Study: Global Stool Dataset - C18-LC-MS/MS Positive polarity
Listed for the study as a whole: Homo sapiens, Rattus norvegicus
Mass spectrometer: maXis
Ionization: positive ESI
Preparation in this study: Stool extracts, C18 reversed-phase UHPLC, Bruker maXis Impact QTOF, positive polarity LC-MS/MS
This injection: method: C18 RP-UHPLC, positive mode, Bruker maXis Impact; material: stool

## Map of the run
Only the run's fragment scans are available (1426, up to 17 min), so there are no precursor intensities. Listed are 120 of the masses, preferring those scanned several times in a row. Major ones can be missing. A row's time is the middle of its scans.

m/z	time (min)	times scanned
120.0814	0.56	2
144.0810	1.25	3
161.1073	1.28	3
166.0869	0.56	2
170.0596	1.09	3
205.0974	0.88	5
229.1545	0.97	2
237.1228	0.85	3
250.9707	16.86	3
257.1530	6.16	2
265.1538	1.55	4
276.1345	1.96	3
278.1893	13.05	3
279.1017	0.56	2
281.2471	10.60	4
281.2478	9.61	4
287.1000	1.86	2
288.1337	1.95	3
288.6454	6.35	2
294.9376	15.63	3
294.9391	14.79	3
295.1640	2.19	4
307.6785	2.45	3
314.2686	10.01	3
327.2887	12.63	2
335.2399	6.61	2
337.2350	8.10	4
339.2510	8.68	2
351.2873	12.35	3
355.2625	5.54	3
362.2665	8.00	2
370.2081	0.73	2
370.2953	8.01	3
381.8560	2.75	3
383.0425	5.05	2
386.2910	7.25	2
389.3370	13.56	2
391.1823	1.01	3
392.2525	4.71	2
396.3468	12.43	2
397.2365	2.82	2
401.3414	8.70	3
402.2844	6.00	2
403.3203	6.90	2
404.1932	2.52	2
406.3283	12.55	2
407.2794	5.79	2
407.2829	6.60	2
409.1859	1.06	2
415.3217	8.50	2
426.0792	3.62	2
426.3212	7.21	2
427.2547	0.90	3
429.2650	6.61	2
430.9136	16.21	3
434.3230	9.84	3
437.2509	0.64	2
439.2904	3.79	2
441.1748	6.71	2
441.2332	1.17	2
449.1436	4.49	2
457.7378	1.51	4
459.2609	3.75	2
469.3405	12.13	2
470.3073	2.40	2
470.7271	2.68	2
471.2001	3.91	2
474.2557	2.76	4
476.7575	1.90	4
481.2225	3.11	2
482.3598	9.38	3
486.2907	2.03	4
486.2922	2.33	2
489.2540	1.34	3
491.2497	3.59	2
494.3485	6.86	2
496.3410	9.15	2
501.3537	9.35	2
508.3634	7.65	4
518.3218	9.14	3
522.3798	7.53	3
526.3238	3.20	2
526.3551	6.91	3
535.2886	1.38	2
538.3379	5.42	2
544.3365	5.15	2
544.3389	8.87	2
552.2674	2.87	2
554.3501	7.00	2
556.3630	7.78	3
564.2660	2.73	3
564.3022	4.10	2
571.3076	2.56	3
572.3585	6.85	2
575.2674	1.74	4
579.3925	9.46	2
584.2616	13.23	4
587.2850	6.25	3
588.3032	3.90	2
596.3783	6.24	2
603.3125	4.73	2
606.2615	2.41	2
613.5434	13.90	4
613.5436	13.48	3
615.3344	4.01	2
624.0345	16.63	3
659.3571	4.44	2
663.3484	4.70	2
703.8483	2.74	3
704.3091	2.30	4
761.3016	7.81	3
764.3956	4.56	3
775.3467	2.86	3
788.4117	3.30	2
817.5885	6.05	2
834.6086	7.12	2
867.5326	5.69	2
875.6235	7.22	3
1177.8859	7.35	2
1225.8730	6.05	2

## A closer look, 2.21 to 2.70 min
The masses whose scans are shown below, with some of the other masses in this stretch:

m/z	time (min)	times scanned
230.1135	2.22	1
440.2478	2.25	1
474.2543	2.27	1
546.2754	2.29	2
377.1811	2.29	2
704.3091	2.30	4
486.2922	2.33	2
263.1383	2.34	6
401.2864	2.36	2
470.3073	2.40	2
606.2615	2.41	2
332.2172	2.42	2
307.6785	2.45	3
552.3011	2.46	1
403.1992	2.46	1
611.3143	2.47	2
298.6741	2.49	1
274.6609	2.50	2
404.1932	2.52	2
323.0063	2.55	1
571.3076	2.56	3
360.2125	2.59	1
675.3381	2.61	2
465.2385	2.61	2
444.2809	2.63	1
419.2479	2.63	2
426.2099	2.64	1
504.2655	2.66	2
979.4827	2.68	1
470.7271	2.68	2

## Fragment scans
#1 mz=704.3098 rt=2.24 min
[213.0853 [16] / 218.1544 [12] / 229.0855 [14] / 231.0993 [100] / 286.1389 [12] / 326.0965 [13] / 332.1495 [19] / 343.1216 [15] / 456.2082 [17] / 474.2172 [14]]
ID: No confident formula. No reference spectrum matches.

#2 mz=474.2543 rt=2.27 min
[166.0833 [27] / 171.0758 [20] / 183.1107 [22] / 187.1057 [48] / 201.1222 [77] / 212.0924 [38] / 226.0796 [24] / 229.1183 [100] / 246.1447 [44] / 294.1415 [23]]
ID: The ion is C20H36N5O8+. Confidence 0.92.
Annotated peaks:
171.0758 = C7H11N2O3+
183.1107 = C7H13N5O+•
201.1222 = C9H17N2O3+
229.1183 = C10H17N2O4+
246.1447 = C10H20N3O4+
294.1415 = C9H20N5O6+

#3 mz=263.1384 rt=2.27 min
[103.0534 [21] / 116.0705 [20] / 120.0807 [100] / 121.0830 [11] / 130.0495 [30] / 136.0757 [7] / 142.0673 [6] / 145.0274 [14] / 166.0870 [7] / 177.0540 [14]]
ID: C14H19N2O3+; most likely C14H18N2O3 as [M+H]+. No structure assigned. Confidence 0.99.
Annotated peaks:
103.0534 = C8H7+
116.0705 = C5H10NO2+
120.0807 = C8H10N+
130.0495 = C5H8NO3+
136.0757 = C8H10NO+
145.0274 = C9H5O2+
166.0870 = C9H12NO2+ loss of C5H7NO
177.0540 = C10H9O3+ loss of C4H10N2

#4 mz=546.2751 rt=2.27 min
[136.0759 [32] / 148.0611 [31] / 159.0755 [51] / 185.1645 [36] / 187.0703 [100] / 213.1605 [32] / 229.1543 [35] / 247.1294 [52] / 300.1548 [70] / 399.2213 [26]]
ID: C23H40N5O10+; most likely C23H39N5O10 as [M+H]+. No structure assigned. A better scan would help confirm this. Confidence 0.82.
Annotated peaks:
136.0759 = C8H10NO+
159.0755 = C6H11N2O3+
185.1645 = C10H21N2O+
187.0703 = C7H11N2O4+
213.1605 = C11H21N2O2+
229.1543 = C11H21N2O3+
247.1294 = C10H19N2O5+
300.1548 = C13H22N3O5+

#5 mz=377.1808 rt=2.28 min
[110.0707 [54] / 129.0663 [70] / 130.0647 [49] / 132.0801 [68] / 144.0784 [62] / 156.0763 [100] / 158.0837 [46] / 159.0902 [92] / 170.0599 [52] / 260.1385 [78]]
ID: [M+H]+ of C18H24N4O5; a weak lead is CC(NC(=O)C(Cc1c[nH]c2ccccc12)NC(=O)C(N)C(C)O)C(=O)O or something close to it. Confidence 0.52.
Chance of each structure for C18H24N4O5 [M+H]+:
41% CC(NC(=O)C(Cc1c[nH]c2ccccc12)NC(=O)C(N)C(C)O)C(=O)O
59% something else
Annotated peaks:
110.0707 = C5H8N3+
129.0663 = C5H9N2O2+
130.0647 = C9H8N+
132.0801 = C9H10N+
156.0763 = C6H10N3O2+
158.0837 = C10H10N2+•
159.0902 = C10H11N2+
170.0599 = C11H8NO+
260.1385 = C14H18N3O2+

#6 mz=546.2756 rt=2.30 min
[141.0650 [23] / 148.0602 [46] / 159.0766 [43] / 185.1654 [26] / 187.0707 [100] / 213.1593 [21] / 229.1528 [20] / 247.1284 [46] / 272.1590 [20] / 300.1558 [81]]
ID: C23H40N5O10+; most likely C23H39N5O10 as [M+H]+. No structure assigned. A better scan would help confirm this. Confidence 0.80.
Annotated peaks:
141.0650 = C6H9N2O2+
148.0602 = C5H10NO4+
159.0766 = C6H11N2O3+
185.1654 = C10H21N2O+
187.0707 = C7H11N2O4+
213.1593 = C11H21N2O2+
247.1284 = C10H19N2O5+
272.1590 = C12H22N3O4+
300.1558 = C13H22N3O5+

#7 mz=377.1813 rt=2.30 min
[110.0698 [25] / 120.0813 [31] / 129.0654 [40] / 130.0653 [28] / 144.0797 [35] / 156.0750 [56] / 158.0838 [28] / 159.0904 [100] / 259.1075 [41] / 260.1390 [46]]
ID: [M+H]+ of C18H24N4O5; a weak lead is CC(NC(=O)C(Cc1c[nH]c2ccccc12)NC(=O)C(N)C(C)O)C(=O)O or something close to it. A better scan would help confirm this. Confidence 0.52.
Chance of each structure for C18H24N4O5 [M+H]+:
33% CC(NC(=O)C(Cc1c[nH]c2ccccc12)NC(=O)C(N)C(C)O)C(=O)O
67% something else
Annotated peaks:
120.0813 = C8H10N+
129.0654 = C5H9N2O2+
130.0653 = C9H8N+
144.0797 = C10H10N+
158.0838 = C10H10N2+•
159.0904 = C10H11N2+
259.1075 = C14H15N2O3+
260.1390 = C14H18N3O2+

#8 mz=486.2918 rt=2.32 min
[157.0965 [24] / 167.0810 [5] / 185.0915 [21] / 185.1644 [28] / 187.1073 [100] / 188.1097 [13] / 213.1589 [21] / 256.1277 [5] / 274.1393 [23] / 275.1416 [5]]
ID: C22H40N5O7+; most likely C22H39N5O7 as [M+H]+. No structure assigned. Confidence 0.99. Class: Polypeptides.
Annotated peaks:
157.0965 = C7H13N2O2+
167.0810 = C8H11N2O2+
185.0915 = C8H13N2O3+
185.1644 = C10H21N2O+
187.1073 = C8H15N2O3+
213.1589 = C11H21N2O2+
256.1277 = C11H18N3O4+
274.1393 = C11H20N3O5+

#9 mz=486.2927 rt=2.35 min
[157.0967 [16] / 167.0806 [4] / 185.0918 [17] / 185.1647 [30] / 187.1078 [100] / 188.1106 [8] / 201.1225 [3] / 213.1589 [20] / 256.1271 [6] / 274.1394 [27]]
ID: C22H40N5O7+; most likely C22H39N5O7 as [M+H]+. No structure assigned. Confidence 1.00. Class: Polypeptides.
Annotated peaks:
157.0967 = C7H13N2O2+
185.0918 = C8H13N2O3+
185.1647 = C10H21N2O+
187.1078 = C8H15N2O3+
213.1589 = C11H21N2O2+
256.1271 = C11H18N3O4+
274.1394 = C11H20N3O5+

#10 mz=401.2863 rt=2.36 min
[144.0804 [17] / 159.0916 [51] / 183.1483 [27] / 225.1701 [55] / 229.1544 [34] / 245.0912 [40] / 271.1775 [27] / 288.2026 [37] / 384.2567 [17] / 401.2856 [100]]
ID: C18H37N6O4+; most likely C18H36N6O4 as [M+H]+. No structure assigned. Confidence 0.93. Class: Polypeptides.
Annotated peaks:
144.0804 = C10H10N+
159.0916 = C10H11N2+
183.1483 = C10H19N2O+
225.1701 = C11H21N4O+
229.1544 = C11H21N2O3+
288.2026 = C12H26N5O3+
401.2856 = C18H37N6O4+ (precursor)

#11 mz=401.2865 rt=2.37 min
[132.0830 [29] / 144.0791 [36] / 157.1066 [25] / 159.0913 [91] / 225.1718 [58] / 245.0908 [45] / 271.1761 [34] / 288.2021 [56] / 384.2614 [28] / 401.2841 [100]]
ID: C18H37N6O4+; most likely C18H36N6O4 as [M+H]+. No structure assigned. Confidence 0.93. Class: Polypeptides.
Annotated peaks:
159.0913 = C10H11N2+
271.1761 = C12H23N4O3+
288.2021 = C12H26N5O3+
384.2614 = C18H34N5O4+ loss of NH3
401.2841 = C18H37N6O4+ (precursor)

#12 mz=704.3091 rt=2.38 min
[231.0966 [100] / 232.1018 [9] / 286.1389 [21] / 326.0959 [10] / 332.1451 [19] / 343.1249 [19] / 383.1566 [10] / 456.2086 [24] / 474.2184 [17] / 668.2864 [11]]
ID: Neutral losses: 2 H2O to 668.2864. No confident formula. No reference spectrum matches.

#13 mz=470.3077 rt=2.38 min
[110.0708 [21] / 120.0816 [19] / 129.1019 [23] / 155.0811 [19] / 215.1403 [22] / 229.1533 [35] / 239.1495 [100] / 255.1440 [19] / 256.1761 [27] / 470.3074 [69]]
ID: Small ions: 120.0816 C8H10N+. No confident formula. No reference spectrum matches.

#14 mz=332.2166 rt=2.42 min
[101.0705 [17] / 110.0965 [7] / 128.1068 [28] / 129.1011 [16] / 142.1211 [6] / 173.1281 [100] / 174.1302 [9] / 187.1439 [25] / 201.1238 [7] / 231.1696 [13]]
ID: C15H30N3O5+; most likely C15H29N3O5 as [M+H]+. No structure assigned. Confidence 0.94.
Chance of each structure for C15H29N3O5 [M+H]+:
19% Thr-Val-Ile, CCC(C)C(NC(=O)C(NC(=O)C(N)C(C)O)C(C)C)C(=O)O
17% Thr-Val-Leu, CC(C)CC(NC(=O)C(NC(=O)C(N)C(C)O)C(C)C)C(=O)O
64% something else
Annotated peaks:
101.0705 = C4H9N2O+
110.0965 = C7H12N+
128.1068 = C7H14NO+
129.1011 = C6H13N2O+
173.1281 = C8H17N2O2+
187.1439 = C9H19N2O2+
201.1238 = C9H17N2O3+
231.1696 = C11H23N2O3+

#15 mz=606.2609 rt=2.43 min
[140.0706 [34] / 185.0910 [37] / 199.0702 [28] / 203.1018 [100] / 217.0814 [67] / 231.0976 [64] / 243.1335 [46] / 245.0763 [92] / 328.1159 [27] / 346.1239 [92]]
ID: C24H40N5O13+; most likely C24H39N5O13 as [M+H]+. No structure assigned. Confidence 0.96.
Chance of each structure for C24H39N5O13 [M+H]+:
6% CCC(C)C(NC(=O)C(CCC(=O)O)NC(=O)C(CC(=O)O)NC(=O)C(CCC(=O)O)NC(=O)C(N)C(C)O)C(=O)O (in silico)
4% CC(C)CC(NC(=O)C(CCC(=O)O)NC(=O)C(CC(=O)O)NC(=O)C(CCC(=O)O)NC(=O)C(N)C(C)O)C(=O)O (in silico)
90% something else
Annotated peaks:
140.0706 = C7H10NO2+
185.0910 = C8H13N2O3+
199.0702 = C8H11N2O4+
203.1018 = C8H15N2O4+
217.0814 = C8H13N2O5+
231.0976 = C9H15N2O5+
243.1335 = C11H19N2O4+
245.0763 = C9H13N2O6+
346.1239 = C13H20N3O8+

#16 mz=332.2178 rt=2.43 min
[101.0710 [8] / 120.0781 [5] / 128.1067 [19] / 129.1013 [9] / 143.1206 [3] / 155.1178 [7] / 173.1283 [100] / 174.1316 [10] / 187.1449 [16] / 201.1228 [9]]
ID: C15H30N3O5+; most likely C15H29N3O5 as [M+H]+. No structure assigned. Confidence 0.95.
Chance of each structure for C15H29N3O5 [M+H]+:
19% Thr-Val-Ile, CCC(C)C(NC(=O)C(NC(=O)C(N)C(C)O)C(C)C)C(=O)O
17% Thr-Val-Leu, CC(C)CC(NC(=O)C(NC(=O)C(N)C(C)O)C(C)C)C(=O)O
64% something else
Annotated peaks:
101.0710 = C4H9N2O+
128.1067 = C7H14NO+
129.1013 = C6H13N2O+
155.1178 = C8H15N2O+
173.1283 = C8H17N2O2+
187.1449 = C9H19N2O2+
201.1228 = C9H17N2O3+

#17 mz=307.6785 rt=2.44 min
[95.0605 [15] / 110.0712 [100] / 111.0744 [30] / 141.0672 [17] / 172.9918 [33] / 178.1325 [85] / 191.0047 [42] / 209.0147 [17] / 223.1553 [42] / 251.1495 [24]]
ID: Small ions: 95.0605 C5H7N2+. No confident formula. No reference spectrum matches.

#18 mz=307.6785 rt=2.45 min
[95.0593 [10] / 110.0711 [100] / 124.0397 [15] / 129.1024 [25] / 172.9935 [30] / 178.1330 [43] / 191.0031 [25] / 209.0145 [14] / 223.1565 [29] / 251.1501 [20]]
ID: No confident formula. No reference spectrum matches.

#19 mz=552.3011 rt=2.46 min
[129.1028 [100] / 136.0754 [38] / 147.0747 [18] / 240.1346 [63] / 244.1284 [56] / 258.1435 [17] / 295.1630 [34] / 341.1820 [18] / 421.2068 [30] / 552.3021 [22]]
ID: Ion formula probably C26H42N5O8+. Confidence 0.54.
Annotated peaks:
129.1028 = C6H13N2O+
136.0754 = C8H10NO+
240.1346 = C11H18N3O3+
244.1284 = C10H18N3O4+
258.1435 = C11H20N3O4+
341.1820 = C15H25N4O5+
421.2068 = C20H29N4O6+
552.3021 = C26H42N5O8+ (precursor)

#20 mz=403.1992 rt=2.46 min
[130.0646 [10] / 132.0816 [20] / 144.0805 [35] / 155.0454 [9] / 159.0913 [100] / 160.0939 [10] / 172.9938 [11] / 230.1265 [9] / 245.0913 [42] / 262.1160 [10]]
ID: Small ions: 159.0913 C10H11N2+, 144.0805 C10H10N+, 132.0816 C9H10N+, 130.0646 C9H8N+. No confident formula. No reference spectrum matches.

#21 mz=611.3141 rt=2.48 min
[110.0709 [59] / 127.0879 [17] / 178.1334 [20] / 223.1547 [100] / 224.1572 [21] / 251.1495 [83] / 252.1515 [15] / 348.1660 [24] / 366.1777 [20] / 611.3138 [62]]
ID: C26H43N8O9+; most likely C26H42N8O9 as [M+H]+. No structure assigned. Confidence 0.92.
Annotated peaks:
110.0709 = C5H8N3+
178.1334 = C10H16N3+
611.3138 = C26H43N8O9+ (precursor)

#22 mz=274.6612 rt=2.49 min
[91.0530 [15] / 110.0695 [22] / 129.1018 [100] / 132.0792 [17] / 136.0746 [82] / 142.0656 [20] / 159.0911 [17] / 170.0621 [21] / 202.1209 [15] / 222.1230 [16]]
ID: No confident formula. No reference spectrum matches.

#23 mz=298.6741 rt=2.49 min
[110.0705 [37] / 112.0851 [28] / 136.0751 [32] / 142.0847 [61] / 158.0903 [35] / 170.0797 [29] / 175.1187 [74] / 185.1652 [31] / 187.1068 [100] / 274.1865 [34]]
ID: No confident formula. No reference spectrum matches.

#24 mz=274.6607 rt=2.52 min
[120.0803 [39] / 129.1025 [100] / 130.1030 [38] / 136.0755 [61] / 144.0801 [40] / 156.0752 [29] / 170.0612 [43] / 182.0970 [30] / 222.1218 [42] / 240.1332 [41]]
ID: No confident formula. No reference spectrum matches.

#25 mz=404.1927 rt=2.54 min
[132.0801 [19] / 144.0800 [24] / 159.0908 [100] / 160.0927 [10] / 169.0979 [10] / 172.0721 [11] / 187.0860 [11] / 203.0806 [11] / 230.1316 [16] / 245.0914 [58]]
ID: C19H26N5O5+; most likely C19H25N5O5 as [M+H]+. No structure assigned. Confidence 0.94. Class: Polypeptides.
Chance of each structure for C19H25N5O5 [M+H]+:
22% CC(N)C(=O)NC(C)C(=O)NC(Cc1c[nH]c2ccccc12)C(=O)NCC(=O)O (in silico)
78% something else
Annotated peaks:
132.0801 = C9H10N+
144.0800 = C10H10N+
159.0908 = C10H11N2+
169.0979 = C8H13N2O2+
172.0721 = C6H10N3O3+
187.0860 = C11H11N2O+
203.0806 = C11H11N2O2+
245.0914 = C13H13N2O3+

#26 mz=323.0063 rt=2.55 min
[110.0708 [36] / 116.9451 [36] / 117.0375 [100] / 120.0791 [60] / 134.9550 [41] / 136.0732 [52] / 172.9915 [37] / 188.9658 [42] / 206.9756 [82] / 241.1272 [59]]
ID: Candidate ion formulas, none certain: C7H13N2NaO7PS+, score 0.21. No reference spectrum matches.

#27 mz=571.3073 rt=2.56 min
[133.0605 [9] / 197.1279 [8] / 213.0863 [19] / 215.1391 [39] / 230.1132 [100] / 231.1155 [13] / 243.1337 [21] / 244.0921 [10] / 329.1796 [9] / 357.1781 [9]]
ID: C25H43N6O9+; most likely C25H42N6O9 as [M+H]+. No structure assigned. Confidence 0.96. Class: Polypeptides.
Chance of each structure for C25H42N6O9 [M+H]+:
49% CCC(C)C(NC(=O)C(N)CCC(=O)O)C(=O)NC(C(=O)N1CCCC1C(=O)NC(CC(N)=O)C(=O)O)C(C)C
51% something else
Annotated peaks:
133.0605 = C4H9N2O3+
197.1279 = C10H17N2O2+
213.0863 = C9H13N2O4+
215.1391 = C10H19N2O3+
230.1132 = C9H16N3O4+
244.0921 = C9H14N3O5+

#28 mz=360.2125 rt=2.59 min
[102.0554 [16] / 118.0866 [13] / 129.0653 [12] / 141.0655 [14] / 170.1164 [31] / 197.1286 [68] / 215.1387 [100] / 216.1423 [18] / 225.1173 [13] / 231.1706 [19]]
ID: Ion formula probably C16H30N3O6+. Confidence 0.80.
Chance of each structure for C16H29N3O6 [M+H]+:
12% Leu-Glu-Val, CC(C)CC(N)C(=O)NC(CCC(=O)O)C(=O)NC(C(=O)O)C(C)C
6% Glu-Ile-Val, CCC(C)C(NC(=O)C(N)CCC(=O)O)C(=O)NC(C(=O)O)C(C)C
5% Ile-Glu-Val, CCC(C)C(N)C(=O)NC(CCC(=O)O)C(=O)NC(C(=O)O)C(C)C
4% Glu-Leu-Val, CC(C)CC(NC(=O)C(N)CCC(=O)O)C(=O)NC(C(=O)O)C(C)C
73% something else
Annotated peaks:
102.0554 = C4H8NO2+
118.0866 = C5H12NO2+
129.0653 = C5H9N2O2+
141.0655 = C6H9N2O2+
170.1164 = C9H16NO2+
197.1286 = C10H17N2O2+
215.1387 = C10H19N2O3+
231.1706 = C11H23N2O3+

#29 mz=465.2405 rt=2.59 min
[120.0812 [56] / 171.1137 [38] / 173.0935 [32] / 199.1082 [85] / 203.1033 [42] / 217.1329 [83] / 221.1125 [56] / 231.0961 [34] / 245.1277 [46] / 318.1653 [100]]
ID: Small ions: 120.0812 C8H10N+. No confident formula. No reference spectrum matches.

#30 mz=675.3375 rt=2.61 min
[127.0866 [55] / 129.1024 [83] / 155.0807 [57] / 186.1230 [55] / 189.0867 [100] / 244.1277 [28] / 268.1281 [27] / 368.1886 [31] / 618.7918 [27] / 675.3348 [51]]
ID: Small ions: 129.1024 C6H13N2O+. No confident formula. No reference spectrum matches.

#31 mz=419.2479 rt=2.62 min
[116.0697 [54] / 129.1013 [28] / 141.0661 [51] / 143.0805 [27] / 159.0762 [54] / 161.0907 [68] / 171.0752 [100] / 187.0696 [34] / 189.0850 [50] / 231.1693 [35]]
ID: C18H35N4O7+; most likely C18H34N4O7 as [M+H]+. No structure assigned. A better scan would help confirm this. Confidence 0.78.
Chance of each structure for C18H34N4O7 [M+H]+:
16% CC(C)CC(NC(=O)C(NC(=O)C(NC(=O)C(N)CO)C(C)O)C(C)C)C(=O)O
3% CCC(C)C(NC(=O)C(NC(=O)C(NC(=O)C(N)CO)C(C)O)C(C)C)C(=O)O (in silico)
81% something else
Annotated peaks:
116.0697 = C5H10NO2+
129.1013 = C6H13N2O+
141.0661 = C6H9N2O2+
143.0805 = C6H11N2O2+
159.0762 = C6H11N2O3+
161.0907 = C6H13N2O3+
171.0752 = C7H11N2O3+
187.0696 = C7H11N2O4+
231.1693 = C11H23N2O3+

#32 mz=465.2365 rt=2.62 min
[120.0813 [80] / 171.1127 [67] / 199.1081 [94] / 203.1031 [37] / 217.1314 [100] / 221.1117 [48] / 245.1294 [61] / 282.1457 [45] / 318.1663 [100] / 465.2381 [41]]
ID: Small ions: 120.0813 C8H10N+. No confident formula. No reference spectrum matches.

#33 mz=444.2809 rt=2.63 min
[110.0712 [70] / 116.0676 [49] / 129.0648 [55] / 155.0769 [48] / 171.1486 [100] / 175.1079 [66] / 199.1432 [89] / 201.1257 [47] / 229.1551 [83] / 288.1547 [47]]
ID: C20H38N5O6+; most likely C20H37N5O6 as [M+H]+. No structure assigned. A better scan would help confirm this. Confidence 0.84.
Chance of each structure for C20H37N5O6 [M+H]+:
15% CC(NC(=O)C(NC(=O)C(N)C(C)C)C(C)C)C(=O)NCC(=O)NC(C(=O)O)C(C)C (in silico)
85% something else
Annotated peaks:
110.0712 = C5H8N3+
129.0648 = C5H9N2O2+
171.1486 = C9H19N2O+
175.1079 = C7H15N2O3+
199.1432 = C10H19N2O2+
229.1551 = C11H21N2O3+
288.1547 = C12H22N3O5+

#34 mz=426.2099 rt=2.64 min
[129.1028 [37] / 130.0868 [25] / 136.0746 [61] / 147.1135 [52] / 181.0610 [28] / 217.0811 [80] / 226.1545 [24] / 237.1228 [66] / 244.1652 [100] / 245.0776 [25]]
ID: Small ions: 130.0868 C6H12NO2+, 129.1028 C6H13N2O+. No confident formula. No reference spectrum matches.

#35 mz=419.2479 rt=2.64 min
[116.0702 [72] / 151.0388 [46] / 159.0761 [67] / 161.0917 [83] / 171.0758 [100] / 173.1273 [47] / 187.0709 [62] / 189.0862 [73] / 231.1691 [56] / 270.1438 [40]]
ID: C18H35N4O7+; most likely C18H34N4O7 as [M+H]+. No structure assigned. A better scan would help confirm this. Confidence 0.84.
Chance of each structure for C18H34N4O7 [M+H]+:
18% CC(C)CC(NC(=O)C(NC(=O)C(NC(=O)C(N)CO)C(C)O)C(C)C)C(=O)O
3% CCC(C)C(NC(=O)C(NC(=O)C(NC(=O)C(N)CO)C(C)O)C(C)C)C(=O)O (in silico)
79% something else
Annotated peaks:
116.0702 = C5H10NO2+
151.0388 = C8H7O3+
159.0761 = C6H11N2O3+
161.0917 = C6H13N2O3+
171.0758 = C7H11N2O3+
173.1273 = C8H17N2O2+
187.0709 = C7H11N2O4+
189.0862 = C7H13N2O4+
231.1691 = C11H23N2O3+
270.1438 = C12H20N3O4+

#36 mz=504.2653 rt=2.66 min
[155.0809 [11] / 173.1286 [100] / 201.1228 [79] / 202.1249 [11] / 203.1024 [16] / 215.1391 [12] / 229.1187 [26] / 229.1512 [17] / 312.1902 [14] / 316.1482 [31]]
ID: Ion formula probably C21H38N5O9+. A better scan would help confirm this. Confidence 0.72.
Annotated peaks:
155.0809 = C7H11N2O2+
173.1286 = C8H17N2O2+
201.1228 = C9H17N2O3+
203.1024 = C8H15N2O4+
215.1391 = C10H19N2O3+
229.1187 = C10H17N2O4+
312.1902 = C15H26N3O4+
316.1482 = C13H22N3O6+

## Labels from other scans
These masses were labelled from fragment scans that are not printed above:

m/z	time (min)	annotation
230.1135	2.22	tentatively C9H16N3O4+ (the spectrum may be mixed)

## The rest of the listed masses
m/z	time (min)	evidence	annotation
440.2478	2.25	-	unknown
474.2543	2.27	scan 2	C20H36N5O8+
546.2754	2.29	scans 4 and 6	probably C23H39N5O10 [M+H]+
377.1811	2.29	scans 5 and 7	tentatively CC(NC(=O)C(Cc1c[nH]c2ccccc12)NC(=O)C(N)C(C)O)C(=O)O or an isomer, C18H24N4O5 [M+H]+
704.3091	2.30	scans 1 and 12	unknown
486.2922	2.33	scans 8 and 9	probably C22H39N5O7 [M+H]+
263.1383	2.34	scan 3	probably C14H18N2O3 [M+H]+
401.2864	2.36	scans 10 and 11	probably C18H36N6O4 [M+H]+
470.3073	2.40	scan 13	unknown
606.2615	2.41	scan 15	probably C24H39N5O13 [M+H]+
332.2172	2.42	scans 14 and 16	probably C15H29N3O5 [M+H]+
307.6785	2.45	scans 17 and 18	unknown
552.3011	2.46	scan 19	tentatively C26H42N5O8+
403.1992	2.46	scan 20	unknown
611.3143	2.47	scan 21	probably C26H42N8O9 [M+H]+
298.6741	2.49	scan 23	unknown
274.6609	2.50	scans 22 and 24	unknown
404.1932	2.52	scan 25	probably C19H25N5O5 [M+H]+
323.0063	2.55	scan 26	unknown
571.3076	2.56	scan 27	probably C25H42N6O9 [M+H]+
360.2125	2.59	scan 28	tentatively C16H30N3O6+
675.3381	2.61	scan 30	unknown
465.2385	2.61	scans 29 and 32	unknown
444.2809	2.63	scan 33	probably C20H37N5O6 [M+H]+
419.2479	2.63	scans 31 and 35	probably C18H34N4O7 [M+H]+
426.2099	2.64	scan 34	unknown
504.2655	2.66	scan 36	tentatively C21H38N5O9+
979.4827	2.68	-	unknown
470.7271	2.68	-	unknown